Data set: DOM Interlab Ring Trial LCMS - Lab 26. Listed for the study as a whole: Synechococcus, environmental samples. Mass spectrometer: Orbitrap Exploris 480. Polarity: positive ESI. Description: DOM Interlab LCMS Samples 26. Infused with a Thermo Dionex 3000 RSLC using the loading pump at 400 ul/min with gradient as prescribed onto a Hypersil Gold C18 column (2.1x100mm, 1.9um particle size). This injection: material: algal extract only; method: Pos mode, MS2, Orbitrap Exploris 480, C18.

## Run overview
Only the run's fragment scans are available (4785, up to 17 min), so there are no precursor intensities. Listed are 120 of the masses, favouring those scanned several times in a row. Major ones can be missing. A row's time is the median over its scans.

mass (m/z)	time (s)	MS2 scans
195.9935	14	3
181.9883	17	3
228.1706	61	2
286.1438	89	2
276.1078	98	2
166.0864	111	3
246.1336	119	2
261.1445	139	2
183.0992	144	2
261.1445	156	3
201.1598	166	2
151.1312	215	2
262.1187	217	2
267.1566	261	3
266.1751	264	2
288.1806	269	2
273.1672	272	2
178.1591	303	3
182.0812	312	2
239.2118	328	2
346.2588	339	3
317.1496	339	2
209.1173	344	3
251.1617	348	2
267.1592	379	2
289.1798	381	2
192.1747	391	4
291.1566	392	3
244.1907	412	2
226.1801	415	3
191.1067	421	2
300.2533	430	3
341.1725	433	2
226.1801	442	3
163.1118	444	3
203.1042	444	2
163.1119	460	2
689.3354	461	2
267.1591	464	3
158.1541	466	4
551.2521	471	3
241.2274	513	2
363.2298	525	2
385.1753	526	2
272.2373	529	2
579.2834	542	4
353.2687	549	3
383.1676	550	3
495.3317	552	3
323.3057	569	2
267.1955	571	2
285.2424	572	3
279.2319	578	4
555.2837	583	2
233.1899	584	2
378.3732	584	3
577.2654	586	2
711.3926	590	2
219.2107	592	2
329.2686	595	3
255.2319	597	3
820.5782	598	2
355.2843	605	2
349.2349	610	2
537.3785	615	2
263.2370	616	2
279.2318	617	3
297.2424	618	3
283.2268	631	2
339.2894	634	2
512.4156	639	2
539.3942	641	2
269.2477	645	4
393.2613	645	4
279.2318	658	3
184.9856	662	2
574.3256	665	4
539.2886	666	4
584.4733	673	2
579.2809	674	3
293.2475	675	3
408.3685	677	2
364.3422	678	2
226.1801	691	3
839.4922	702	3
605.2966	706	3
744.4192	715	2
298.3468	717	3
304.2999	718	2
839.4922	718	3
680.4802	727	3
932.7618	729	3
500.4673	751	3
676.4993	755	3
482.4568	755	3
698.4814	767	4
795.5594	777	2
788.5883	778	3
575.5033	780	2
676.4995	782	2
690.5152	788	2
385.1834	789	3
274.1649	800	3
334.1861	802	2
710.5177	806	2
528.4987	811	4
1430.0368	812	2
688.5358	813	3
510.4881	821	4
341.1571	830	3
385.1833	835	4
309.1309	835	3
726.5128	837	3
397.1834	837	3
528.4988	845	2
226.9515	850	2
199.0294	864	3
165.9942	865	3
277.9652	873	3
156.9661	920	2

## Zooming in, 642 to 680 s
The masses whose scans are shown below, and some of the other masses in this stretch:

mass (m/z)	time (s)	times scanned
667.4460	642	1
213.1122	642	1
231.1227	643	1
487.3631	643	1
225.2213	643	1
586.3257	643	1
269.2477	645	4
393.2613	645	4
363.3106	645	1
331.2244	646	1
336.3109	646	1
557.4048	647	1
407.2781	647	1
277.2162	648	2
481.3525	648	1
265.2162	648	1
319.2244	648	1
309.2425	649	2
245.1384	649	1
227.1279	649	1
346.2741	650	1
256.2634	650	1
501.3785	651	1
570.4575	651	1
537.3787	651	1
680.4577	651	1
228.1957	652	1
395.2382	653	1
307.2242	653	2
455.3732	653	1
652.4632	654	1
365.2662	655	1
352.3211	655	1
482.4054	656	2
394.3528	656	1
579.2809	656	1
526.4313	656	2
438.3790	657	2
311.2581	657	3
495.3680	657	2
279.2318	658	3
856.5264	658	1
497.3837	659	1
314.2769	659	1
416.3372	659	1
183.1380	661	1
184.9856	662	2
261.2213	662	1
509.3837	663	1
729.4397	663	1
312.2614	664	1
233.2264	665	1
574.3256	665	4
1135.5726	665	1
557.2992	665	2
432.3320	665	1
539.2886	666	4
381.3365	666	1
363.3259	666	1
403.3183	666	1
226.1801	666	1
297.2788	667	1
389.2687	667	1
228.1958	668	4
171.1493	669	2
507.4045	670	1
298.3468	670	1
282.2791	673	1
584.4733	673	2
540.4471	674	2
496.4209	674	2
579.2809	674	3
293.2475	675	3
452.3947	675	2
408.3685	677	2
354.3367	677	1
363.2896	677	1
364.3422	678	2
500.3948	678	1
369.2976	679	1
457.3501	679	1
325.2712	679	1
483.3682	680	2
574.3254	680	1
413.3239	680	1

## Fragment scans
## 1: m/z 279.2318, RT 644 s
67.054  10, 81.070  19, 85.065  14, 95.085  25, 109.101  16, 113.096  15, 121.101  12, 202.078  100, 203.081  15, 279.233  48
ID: Ion formula C18H31O2+; adduct and structure open.

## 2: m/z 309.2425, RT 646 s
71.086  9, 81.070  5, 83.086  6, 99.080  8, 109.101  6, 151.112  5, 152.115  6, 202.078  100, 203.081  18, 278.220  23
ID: Ion formula C19H33O3+; adduct and structure open. A better scan would help confirm this. Much of the strong signal is not assigned to this ion.

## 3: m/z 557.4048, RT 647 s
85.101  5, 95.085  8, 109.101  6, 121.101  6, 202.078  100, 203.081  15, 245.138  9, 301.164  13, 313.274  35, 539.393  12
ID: Ion formula probably C31H57O8+. Another ion of the same compound would help confirm this.
Peak formulas, by exact mass:
  85.101 C6H13+
  95.085 C7H11+
  109.101 C8H13+
  121.101 C9H13+
  245.138 C12H21O5+
  301.164 C15H25O6+
  313.274 C19H37O3+
  539.393 C31H55O7+ (H2O lost)

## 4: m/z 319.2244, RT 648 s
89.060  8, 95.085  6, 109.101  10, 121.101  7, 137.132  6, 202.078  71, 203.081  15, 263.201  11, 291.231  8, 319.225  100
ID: Ion formula C18H32NaO3+; adduct and structure open. Another ion of the same compound would help confirm this.

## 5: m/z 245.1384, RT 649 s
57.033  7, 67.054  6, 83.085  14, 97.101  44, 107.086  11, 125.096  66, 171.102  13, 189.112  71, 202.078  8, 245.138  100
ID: Level 3: related to the [M+H]+ ion of Diethyl 2-methyl-3-oxosuccinate, CCOC(=O)C(=O)C(C)C(=O)OCC, with +C3H6 (+42.0470 Da). Formula C12H20O5, [M+H]+. The link is tentative.
Peak formulas, by exact mass:
  57.033 C3H5O+ (C9H16O4 lost)
  67.054 C5H7+ (C7H14O5 lost)
  83.085 C6H11+ (C6H10O5 lost)
  97.101 C7H13+ (C5H8O5 lost)
  107.086 C8H11+ (C4H10O5 lost)
  125.096 C8H13O+ (C4H8O4 lost)
  171.102 C9H15O3+ (C3H6O2 lost)
  189.112 C9H17O4+ (C3H4O lost)
  245.138 C12H21O5+ precursor

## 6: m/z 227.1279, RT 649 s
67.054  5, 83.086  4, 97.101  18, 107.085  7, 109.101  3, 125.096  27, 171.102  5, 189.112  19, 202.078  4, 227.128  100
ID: Ion formula C12H19O4+; adduct and structure open.
Peak formulas, by exact mass:
  67.054 C5H7+ (C7H12O4 lost)
  83.086 C6H11+ (C6H8O4 lost)
  97.101 C7H13+ (C5H6O4 lost)
  107.085 C8H11+ (C4H8O4 lost)
  109.101 C8H13+ (C4H6O4 lost)
  125.096 C8H13O+ (C4H6O3 lost)
  171.102 C9H15O3+ (C3H4O lost)
  189.112 C9H17O4+ (C3H2 lost)
  227.128 C12H19O4+ precursor

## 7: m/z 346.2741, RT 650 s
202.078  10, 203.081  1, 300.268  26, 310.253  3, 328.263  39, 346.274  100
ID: Ion formula C22H36NO2+; adduct and structure open.
Peak formulas, by exact mass:
  300.268 C21H34N+ (CH2O2 lost)
  310.253 C22H32N+ (2 H2O lost)
  328.263 C22H34NO+ (H2O lost)
  346.274 C22H36NO2+ precursor

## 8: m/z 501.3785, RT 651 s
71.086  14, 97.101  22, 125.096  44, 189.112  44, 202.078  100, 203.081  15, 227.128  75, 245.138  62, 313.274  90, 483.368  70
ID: Ion formula C28H53O7+; adduct and structure open. Class: Glycerolipids.
Peak formulas, by exact mass:
  71.086 C5H11+
  97.101 C7H13+
  125.096 C8H13O+
  189.112 C9H17O4+
  227.128 C12H19O4+
  245.138 C12H21O5+
  313.274 C19H37O3+ (C9H16O4 lost)
  483.368 C28H51O6+ (H2O lost)

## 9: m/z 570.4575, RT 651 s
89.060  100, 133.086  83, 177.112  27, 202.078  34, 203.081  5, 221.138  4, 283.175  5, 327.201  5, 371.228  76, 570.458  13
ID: Ion C29H64NO9+, likely [M+NH4]+ of C29H60O9; structure open. Class: Organooxygen compounds.
Peak formulas, by exact mass:
  89.060 C4H9O2+
  133.086 C6H13O3+
  177.112 C8H17O4+
  221.138 C10H21O5+
  283.175 C12H27O7+
  327.201 C14H31O8+
  371.228 C16H35O9+ (C13H29N lost)
  570.458 C29H64NO9+ precursor
Chance of each structure for C29H60O9 [M+NH4]+:
  CCCCCCCCCCCC(C)OCCOCCOCCOCCOCCOCCOCCOCCO 0.26
  CCCCCCCCCCCCCOCCOCCOCCOCCOCCOCCOCCOCCO 0.14
  CCCCCCCCCCC(CC)OCCOCCOCCOCCOCCOCCOCCOCCO (in silico) 0.04
  CCCCCCC(CCCCCC)OCCOCCOCCOCCOCCOCCOCCOCCO (in silico) 0.03
  none of these 0.53

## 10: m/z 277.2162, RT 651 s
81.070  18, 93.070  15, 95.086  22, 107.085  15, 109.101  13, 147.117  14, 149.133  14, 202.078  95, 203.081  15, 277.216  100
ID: Ion formula C18H29O2+; adduct and structure open.
Peak formulas, by exact mass:
  81.070 C6H9+ (C12H20O2 lost)
  93.070 C7H9+ (C11H20O2 lost)
  95.086 C7H11+ (C11H18O2 lost)
  107.085 C8H11+ (C10H18O2 lost)
  109.101 C8H13+ (C10H16O2 lost)
  147.117 C11H15+ (C7H14O2 lost)
  149.133 C11H17+ (C7H12O2 lost)
  277.216 C18H29O2+ precursor

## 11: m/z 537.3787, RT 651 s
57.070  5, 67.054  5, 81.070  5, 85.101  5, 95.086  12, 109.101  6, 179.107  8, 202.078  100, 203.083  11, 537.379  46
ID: Ion formula probably C31H53O7+.
Peak formulas, by exact mass:
  57.070 C4H9+
  67.054 C5H7+
  81.070 C6H9+
  85.101 C6H13+
  95.086 C7H11+
  109.101 C8H13+
  179.107 C11H15O2+
  537.379 C31H53O7+ precursor

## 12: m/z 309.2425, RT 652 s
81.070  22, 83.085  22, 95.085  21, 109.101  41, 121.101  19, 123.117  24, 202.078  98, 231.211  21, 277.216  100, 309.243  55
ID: Ion formula C19H33O3+; adduct and structure open.
Peak formulas, by exact mass:
  81.070 C6H9+
  83.085 C6H11+
  95.085 C7H11+
  109.101 C8H13+
  121.101 C9H13+ (C10H20O3 lost)
  123.117 C9H15+ (C10H18O3 lost)
  231.211 C17H27+ (C2H6O3 lost)
  277.216 C18H29O2+ (CH4O lost)
  309.243 C19H33O3+ precursor

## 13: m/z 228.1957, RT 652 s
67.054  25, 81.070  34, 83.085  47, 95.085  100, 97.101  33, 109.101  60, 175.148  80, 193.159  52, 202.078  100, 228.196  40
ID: Ion formula C13H26NO2+; adduct and structure open.
Peak formulas, by exact mass:
  67.054 C5H7+ (C8H19NO2 lost)
  81.070 C6H9+ (C7H17NO2 lost)
  83.085 C6H11+ (C7H15NO2 lost)
  95.085 C7H11+ (C6H15NO2 lost)
  97.101 C7H13+ (C6H13NO2 lost)
  109.101 C8H13+ (C5H13NO2 lost)
  175.148 C13H19+ (2 H2O + NH3 lost)
  193.159 C13H21O+ (H2O + NH3 lost)
  228.196 C13H26NO2+ precursor

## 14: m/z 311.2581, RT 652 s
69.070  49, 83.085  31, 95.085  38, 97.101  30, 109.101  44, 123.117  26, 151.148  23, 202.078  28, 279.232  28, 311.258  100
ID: Ion formula C19H35O3+; adduct and structure open. A better scan would help confirm this.
Peak formulas, by exact mass:
  69.070 C5H9+
  83.085 C6H11+
  95.085 C7H11+
  97.101 C7H13+
  109.101 C8H13+
  123.117 C9H15+ (C10H20O3 lost)
  151.148 C11H19+ (C8H16O3 lost)
  279.232 C18H31O2+ (CH4O lost)
  311.258 C19H35O3+ precursor

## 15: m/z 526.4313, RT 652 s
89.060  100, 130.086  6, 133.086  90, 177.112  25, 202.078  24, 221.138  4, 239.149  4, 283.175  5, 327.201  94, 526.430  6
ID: Ion C27H60NO8+, likely [M+NH4]+ of C27H56O8; structure open. Class: Organooxygen compounds.
Peak formulas, by exact mass:
  283.175 C12H27O7+
  327.201 C14H31O8+ (C13H29N lost)
  526.430 C27H60NO8+ precursor
Chance of each structure for C27H56O8 [M+NH4]+:
  CCCCCCCCCCCCCOCCOCCOCCOCCOCCOCCOCCO 0.19
  CCCCCCCCCCCC(C)OCCOCCOCCOCCOCCOCCOCCO (in silico) 0.10
  none of these 0.71

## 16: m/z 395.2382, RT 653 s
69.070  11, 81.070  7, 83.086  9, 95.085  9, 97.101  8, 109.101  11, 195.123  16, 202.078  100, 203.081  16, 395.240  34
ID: Low-mass fragments fit 109.101 C8H13+, 97.101 C7H13+, 95.085 C7H11+, 83.086 C6H11+, 81.070 C6H9+, 69.070 C5H9+.

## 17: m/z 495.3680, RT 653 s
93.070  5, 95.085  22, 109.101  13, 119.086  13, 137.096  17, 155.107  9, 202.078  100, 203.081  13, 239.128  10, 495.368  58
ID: Low-mass fragments fit 155.107 C9H15O2+, 137.096 C9H13O+, 119.086 C9H11+, 109.101 C8H13+, 95.085 C7H11+, 93.070 C7H9+.

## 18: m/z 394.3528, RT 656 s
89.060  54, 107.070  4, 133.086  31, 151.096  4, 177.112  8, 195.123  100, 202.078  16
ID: Ion C21H48NO5+, likely [M+NH4]+ of C21H44O5; structure open. Class: Organooxygen compounds.
Peak formulas, by exact mass:
  107.070 C4H11O3+
  151.096 C6H15O4+
  195.123 C8H19O5+ (C13H29N lost)
Chance of each structure for C21H44O5 [M+NH4]+:
  2-[2-[2-(2-tridecoxyethoxy)ethoxy]ethoxy]ethanol, CCCCCCCCCCCCCOCCOCCOCCOCCO 0.18
  CCCCCCCCCCCC(C)OCCOCCOCCOCCO (in silico) 0.03
  none of these 0.79

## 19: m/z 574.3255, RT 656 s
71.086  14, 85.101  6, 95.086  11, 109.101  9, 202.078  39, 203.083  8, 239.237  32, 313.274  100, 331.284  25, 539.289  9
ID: A weak lead: SQMG 16:0, C25H48O11S, [M+NH4]+.
Peak formulas, by exact mass:
  71.086 C5H11+
  85.101 C6H13+
  95.086 C7H11+
  109.101 C8H13+
  239.237 C16H31O+
  313.274 C19H37O3+
  331.284 C19H39O4+
  539.289 C25H47O10S+ (H2O + NH3 lost)

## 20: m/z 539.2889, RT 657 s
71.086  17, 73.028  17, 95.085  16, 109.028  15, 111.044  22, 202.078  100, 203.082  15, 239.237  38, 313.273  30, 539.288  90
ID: Comes out with scan 19, and together they fit one molecule, C25H48O11S, as [M+NH4]+ there and [M+H-H2O]+ here. So this ion is probably C25H47O10S+.
Peak formulas, by exact mass:
  71.086 C5H11+
  73.028 C3H5O2+
  95.085 C7H11+
  109.028 C6H5O2+
  111.044 C6H7O2+
  239.237 C16H31O+
  313.273 C19H37O3+
  539.288 C25H47O10S+ precursor

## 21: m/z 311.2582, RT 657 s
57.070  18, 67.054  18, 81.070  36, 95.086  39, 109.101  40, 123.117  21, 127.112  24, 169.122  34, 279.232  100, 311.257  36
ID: Ion formula C19H35O3+; adduct and structure open. Class: Fatty Acyls.
Peak formulas, by exact mass:
  57.070 C4H9+
  67.054 C5H7+
  81.070 C6H9+
  95.086 C7H11+
  109.101 C8H13+
  123.117 C9H15+ (C10H20O3 lost)
  127.112 C8H15O+ (C11H20O2 lost)
  169.122 C10H17O2+ (C9H18O lost)
  279.232 C18H31O2+ (CH4O lost)
  311.257 C19H35O3+ precursor

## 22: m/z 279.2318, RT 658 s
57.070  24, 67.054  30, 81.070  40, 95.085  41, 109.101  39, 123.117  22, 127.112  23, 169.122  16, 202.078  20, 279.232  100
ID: Ion formula C18H31O2+; adduct and structure open.
Peak formulas, by exact mass:
  57.070 C4H9+
  67.054 C5H7+
  81.070 C6H9+ (C12H22O2 lost)
  95.085 C7H11+ (C11H20O2 lost)
  109.101 C8H13+ (C10H18O2 lost)
  123.117 C9H15+ (C9H16O2 lost)
  127.112 C8H15O+ (C10H16O lost)
  169.122 C10H17O2+ (C8H14 lost)
  279.232 C18H31O2+ precursor

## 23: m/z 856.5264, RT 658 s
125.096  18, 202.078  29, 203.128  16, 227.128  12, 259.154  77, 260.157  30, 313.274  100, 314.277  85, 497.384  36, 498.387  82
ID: Low-mass fragments fit 125.096 C8H13O+.

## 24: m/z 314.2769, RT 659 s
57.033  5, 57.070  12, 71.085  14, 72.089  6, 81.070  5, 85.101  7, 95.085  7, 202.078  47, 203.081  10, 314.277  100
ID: Ion formula C19H37O3+; adduct and structure open. What was isolated is the M+1 isotope of that ion.

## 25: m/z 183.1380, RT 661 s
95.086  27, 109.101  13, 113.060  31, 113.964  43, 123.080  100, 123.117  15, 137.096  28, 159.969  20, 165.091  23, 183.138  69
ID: Ion formula C11H19O2+; adduct and structure open.
Peak formulas, by exact mass:
  95.086 C7H11+ (C4H8O2 lost)
  109.101 C8H13+ (C3H6O2 lost)
  113.060 C6H9O2+ (C5H10 lost)
  123.080 C8H11O+ (C3H8O lost)
  123.117 C9H15+ (C2H4O2 lost)
  137.096 C9H13O+ (C2H6O lost)
  183.138 C11H19O2+ precursor

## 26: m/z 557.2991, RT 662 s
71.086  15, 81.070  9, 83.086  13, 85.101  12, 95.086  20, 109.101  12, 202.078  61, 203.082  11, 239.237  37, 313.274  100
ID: Appears at about the same time as scan 19, and together they fit one molecule, C25H48O11S, as [M+NH4]+ there and [M+H]+ here. A weak lead: SQMG 16:0, C25H48O11S, [M+H]+.
Peak formulas, by exact mass:
  71.086 C5H11+
  81.070 C6H9+
  83.086 C6H11+
  85.101 C6H13+
  95.086 C7H11+
  109.101 C8H13+
  239.237 C16H31O+
  313.274 C19H37O3+

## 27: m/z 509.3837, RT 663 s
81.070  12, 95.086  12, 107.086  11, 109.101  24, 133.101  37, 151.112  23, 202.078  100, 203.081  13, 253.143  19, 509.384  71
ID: Ion formula C30H53O6+; adduct and structure open.
Peak formulas, by exact mass:
  81.070 C6H9+
  95.086 C7H11+
  107.086 C8H11+
  109.101 C8H13+
  133.101 C10H13+
  151.112 C10H15O+
  253.143 C14H21O4+
  509.384 C30H53O6+ precursor

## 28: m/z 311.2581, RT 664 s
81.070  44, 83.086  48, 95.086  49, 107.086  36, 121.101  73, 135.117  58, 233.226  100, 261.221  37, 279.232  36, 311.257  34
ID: Ion formula C19H35O3+; adduct and structure open.
Peak formulas, by exact mass:
  81.070 C6H9+
  83.086 C6H11+
  95.086 C7H11+
  107.086 C8H11+
  121.101 C9H13+ (C10H22O3 lost)
  135.117 C10H15+ (C9H20O3 lost)
  233.226 C17H29+ (C2H6O3 lost)
  261.221 C18H29O+
  279.232 C18H31O2+ (CH4O lost)
  311.257 C19H35O3+ precursor

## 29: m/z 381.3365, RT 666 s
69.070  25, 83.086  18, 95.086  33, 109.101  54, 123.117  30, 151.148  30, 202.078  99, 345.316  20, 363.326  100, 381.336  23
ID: Ion formula C24H45O3+; adduct and structure open.
Peak formulas, by exact mass:
  69.070 C5H9+
  83.086 C6H11+
  95.086 C7H11+
  109.101 C8H13+
  123.117 C9H15+
  151.148 C11H19+
  345.316 C24H41O+ (2 H2O lost)
  363.326 C24H43O2+ (H2O lost)
  381.336 C24H45O3+ precursor

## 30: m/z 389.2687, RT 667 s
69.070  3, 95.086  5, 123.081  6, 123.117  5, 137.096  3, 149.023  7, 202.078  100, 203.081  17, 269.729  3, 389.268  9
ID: Ion formula probably C24H37O4+.

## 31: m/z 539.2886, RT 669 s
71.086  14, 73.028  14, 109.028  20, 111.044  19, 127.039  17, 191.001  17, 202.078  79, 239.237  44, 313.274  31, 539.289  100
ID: This mass peaks at the same time as that of scan 19, and together they fit one molecule, C25H48O11S, as [M+NH4]+ there and [M+H-H2O]+ here. The ion is then C25H47O10S+.
Peak formulas, by exact mass:
  71.086 C5H11+
  73.028 C3H5O2+
  109.028 C6H5O2+
  111.044 C6H7O2+
  127.039 C6H7O3+
  191.001 C6H7O5S+
  239.237 C16H31O+
  313.274 C19H37O3+
  539.289 C25H47O10S+ precursor

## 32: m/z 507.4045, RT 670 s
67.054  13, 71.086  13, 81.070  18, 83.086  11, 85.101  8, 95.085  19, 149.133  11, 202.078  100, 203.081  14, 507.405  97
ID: Ion formula C31H55O5+; adduct and structure open.

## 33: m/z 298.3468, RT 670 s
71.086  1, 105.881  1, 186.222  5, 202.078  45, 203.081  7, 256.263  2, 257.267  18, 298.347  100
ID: Ion formula probably C20H44N+.

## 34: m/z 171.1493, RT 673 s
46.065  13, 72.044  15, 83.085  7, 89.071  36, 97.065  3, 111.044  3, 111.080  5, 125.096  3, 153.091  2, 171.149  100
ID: Ion C9H19N2O+, likely [M+H]+ of C9H18N2O; structure open.
Peak formulas, by exact mass:
  46.065 C2H8N+ (C7H11NO lost)
  72.044 C3H6NO+ (C6H13N lost)
  83.085 C6H11+ (C3H8N2O lost)
  89.071 C3H9N2O+ (C6H10 lost)
  97.065 C6H9O+ (C3H10N2 lost)
  111.080 C7H11O+ (C2H8N2 lost)
  125.096 C8H13O+ (CH6N2 lost)
  171.149 C9H19N2O+ precursor
Chance of each structure for C9H18N2O [M+H]+:
  3-Cyclohexyl-1,1-dimethylurea, CN(C)C(=O)NC1CCCCC1 0.43
  none of these 0.57

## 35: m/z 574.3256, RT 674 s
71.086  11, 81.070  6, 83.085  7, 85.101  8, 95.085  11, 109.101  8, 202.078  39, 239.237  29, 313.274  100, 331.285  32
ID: A weak lead: SQMG 16:0, C25H48O11S, [M+NH4]+.
Peak formulas, by exact mass:
  71.086 C5H11+
  81.070 C6H9+
  83.085 C6H11+
  85.101 C6H13+
  95.085 C7H11+
  109.101 C8H13+
  239.237 C16H31O+
  313.274 C19H37O3+
  331.285 C19H39O4+

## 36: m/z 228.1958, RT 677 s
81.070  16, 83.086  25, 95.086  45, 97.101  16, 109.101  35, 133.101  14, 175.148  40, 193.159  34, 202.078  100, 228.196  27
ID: Ion formula C13H26NO2+; adduct and structure open.
Peak formulas, by exact mass:
  81.070 C6H9+ (C7H17NO2 lost)
  83.086 C6H11+ (C7H15NO2 lost)
  95.086 C7H11+ (C6H15NO2 lost)
  97.101 C7H13+ (C6H13NO2 lost)
  109.101 C8H13+ (C5H13NO2 lost)
  133.101 C10H13+
  175.148 C13H19+ (2 H2O + NH3 lost)
  193.159 C13H21O+ (H2O + NH3 lost)
  228.196 C13H26NO2+ precursor

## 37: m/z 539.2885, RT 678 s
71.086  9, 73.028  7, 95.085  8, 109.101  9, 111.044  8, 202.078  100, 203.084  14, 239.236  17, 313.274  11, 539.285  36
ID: This mass peaks at the same time as that of scan 19, and the two masses fit one molecule, C25H48O11S, as [M+NH4]+ there and [M+H-H2O]+ here. The ion is then C25H47O10S+.
Peak formulas, by exact mass:
  71.086 C5H11+
  73.028 C3H5O2+
  95.085 C7H11+
  109.101 C8H13+
  111.044 C6H7O2+
  239.236 C16H31O+
  313.274 C19H37O3+
  539.285 C25H47O10S+ precursor

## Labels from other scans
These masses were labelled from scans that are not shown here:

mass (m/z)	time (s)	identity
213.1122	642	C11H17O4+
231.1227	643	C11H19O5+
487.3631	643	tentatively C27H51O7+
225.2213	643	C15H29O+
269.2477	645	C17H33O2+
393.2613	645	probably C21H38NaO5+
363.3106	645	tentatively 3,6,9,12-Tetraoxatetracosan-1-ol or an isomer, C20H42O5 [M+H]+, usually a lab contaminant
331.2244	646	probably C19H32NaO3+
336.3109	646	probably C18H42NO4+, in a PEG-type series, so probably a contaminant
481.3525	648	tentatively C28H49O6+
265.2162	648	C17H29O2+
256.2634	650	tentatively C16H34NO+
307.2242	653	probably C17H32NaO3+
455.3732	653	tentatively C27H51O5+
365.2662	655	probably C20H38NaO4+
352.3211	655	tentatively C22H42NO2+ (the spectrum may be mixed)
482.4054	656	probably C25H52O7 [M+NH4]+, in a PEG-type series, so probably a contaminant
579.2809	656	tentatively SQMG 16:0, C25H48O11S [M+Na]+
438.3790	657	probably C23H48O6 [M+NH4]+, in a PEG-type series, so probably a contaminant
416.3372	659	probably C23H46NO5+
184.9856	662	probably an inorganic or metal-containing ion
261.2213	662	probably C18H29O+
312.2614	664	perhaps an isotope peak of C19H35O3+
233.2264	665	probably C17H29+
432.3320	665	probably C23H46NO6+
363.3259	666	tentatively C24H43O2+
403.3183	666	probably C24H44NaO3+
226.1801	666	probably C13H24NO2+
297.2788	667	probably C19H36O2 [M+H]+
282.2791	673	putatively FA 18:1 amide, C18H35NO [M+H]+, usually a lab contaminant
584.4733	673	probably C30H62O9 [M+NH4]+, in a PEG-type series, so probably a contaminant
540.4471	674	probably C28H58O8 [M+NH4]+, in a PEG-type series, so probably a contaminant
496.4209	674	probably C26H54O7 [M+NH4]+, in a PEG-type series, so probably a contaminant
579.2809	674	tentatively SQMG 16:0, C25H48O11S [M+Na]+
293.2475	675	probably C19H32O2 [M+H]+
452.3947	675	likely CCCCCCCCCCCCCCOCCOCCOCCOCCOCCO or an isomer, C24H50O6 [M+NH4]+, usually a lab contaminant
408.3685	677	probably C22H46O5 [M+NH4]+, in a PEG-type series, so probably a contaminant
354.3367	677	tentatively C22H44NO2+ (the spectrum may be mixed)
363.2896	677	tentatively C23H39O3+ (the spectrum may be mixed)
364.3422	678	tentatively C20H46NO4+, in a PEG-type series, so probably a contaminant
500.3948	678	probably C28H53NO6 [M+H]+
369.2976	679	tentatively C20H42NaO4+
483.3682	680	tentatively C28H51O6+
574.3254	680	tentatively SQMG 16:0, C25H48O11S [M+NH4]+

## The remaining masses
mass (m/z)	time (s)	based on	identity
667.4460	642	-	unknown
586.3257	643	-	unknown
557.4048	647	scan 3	tentatively C31H57O8+
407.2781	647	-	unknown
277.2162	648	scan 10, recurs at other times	C18H29O2+ (perhaps background, or a peak's tail)
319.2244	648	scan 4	probably C18H32NaO3+
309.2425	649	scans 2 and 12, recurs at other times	probably C19H33O3+ (the spectrum may be mixed) (perhaps background, or a peak's tail)
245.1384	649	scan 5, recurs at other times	probably C12H20O5 [M+H]+ (perhaps background, or a peak's tail)
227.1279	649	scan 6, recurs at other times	C12H19O4+ (perhaps background, or a peak's tail)
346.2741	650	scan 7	C22H36NO2+
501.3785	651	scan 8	C28H53O7+
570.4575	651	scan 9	probably C29H60O9 [M+NH4]+, in a PEG-type series, so probably a contaminant
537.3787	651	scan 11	tentatively C31H53O7+
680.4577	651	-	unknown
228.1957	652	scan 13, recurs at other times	C13H26NO2+ (perhaps background, or a peak's tail)
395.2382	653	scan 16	unknown
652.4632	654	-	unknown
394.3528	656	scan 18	probably C21H44O5 [M+NH4]+, in a PEG-type series, so probably a contaminant
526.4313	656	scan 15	probably C27H56O8 [M+NH4]+, in a PEG-type series, so probably a contaminant
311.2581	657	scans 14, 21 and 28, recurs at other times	probably C19H35O3+ (perhaps background, or a peak's tail)
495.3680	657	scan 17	unknown
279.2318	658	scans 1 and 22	probably C18H31O2+
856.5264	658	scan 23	unknown
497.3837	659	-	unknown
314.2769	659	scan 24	perhaps an isotope peak of C19H37O3+
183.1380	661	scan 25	C11H19O2+
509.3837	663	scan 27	C30H53O6+
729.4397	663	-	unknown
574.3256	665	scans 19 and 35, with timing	probably [M+NH4]+ of the molecule that gives 557.2992 (tentatively SQMG 16:0)
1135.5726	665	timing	probably [2M+Na]+ of the molecule that gives 557.2992 (tentatively SQMG 16:0)
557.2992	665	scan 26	tentatively SQMG 16:0, C25H48O11S [M+H]+
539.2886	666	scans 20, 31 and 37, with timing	probably [M+H-H2O]+ of the molecule that gives 557.2992 (tentatively SQMG 16:0)
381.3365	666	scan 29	C24H45O3+
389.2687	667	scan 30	tentatively C24H37O4+
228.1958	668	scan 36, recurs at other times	C13H26NO2+ (perhaps background, or a peak's tail)
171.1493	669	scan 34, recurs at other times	probably C9H18N2O [M+H]+ (perhaps background, or a peak's tail)
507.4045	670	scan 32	probably C31H55O5+
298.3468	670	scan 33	tentatively C20H44N+
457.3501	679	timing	probably [M+Na]+ of the molecule that gives 452.3947 (likely CCCCCCCCCCCCCCOCCOCCOCCOCCOCCO or an isomer), usually a lab contaminant
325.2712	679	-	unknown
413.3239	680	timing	probably [M+Na]+ of the molecule that gives 408.3685 (C22H46O5), in a PEG-type series, so probably a contaminant

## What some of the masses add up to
- At 665 s, 4 masses probably come from one molecule, tentatively SQMG 16:0 (C25H48O11S): 557.2992 [M+H]+, 574.3256 [M+NH4]+, 539.2886 [M+H-H2O]+ and 1135.5726 [2M+Na]+.
- At 675 s, 2 masses probably come from one molecule, likely CCCCCCCCCCCCCCOCCOCCOCCOCCOCCO or an isomer (C24H50O6), usually a lab contaminant: 452.3947 [M+NH4]+ and 457.3501 [M+Na]+.
- At 677 s, 2 masses probably come from one molecule, C22H46O5, in a PEG-type series, so probably a contaminant: 408.3685 [M+NH4]+ and 413.3239 [M+Na]+.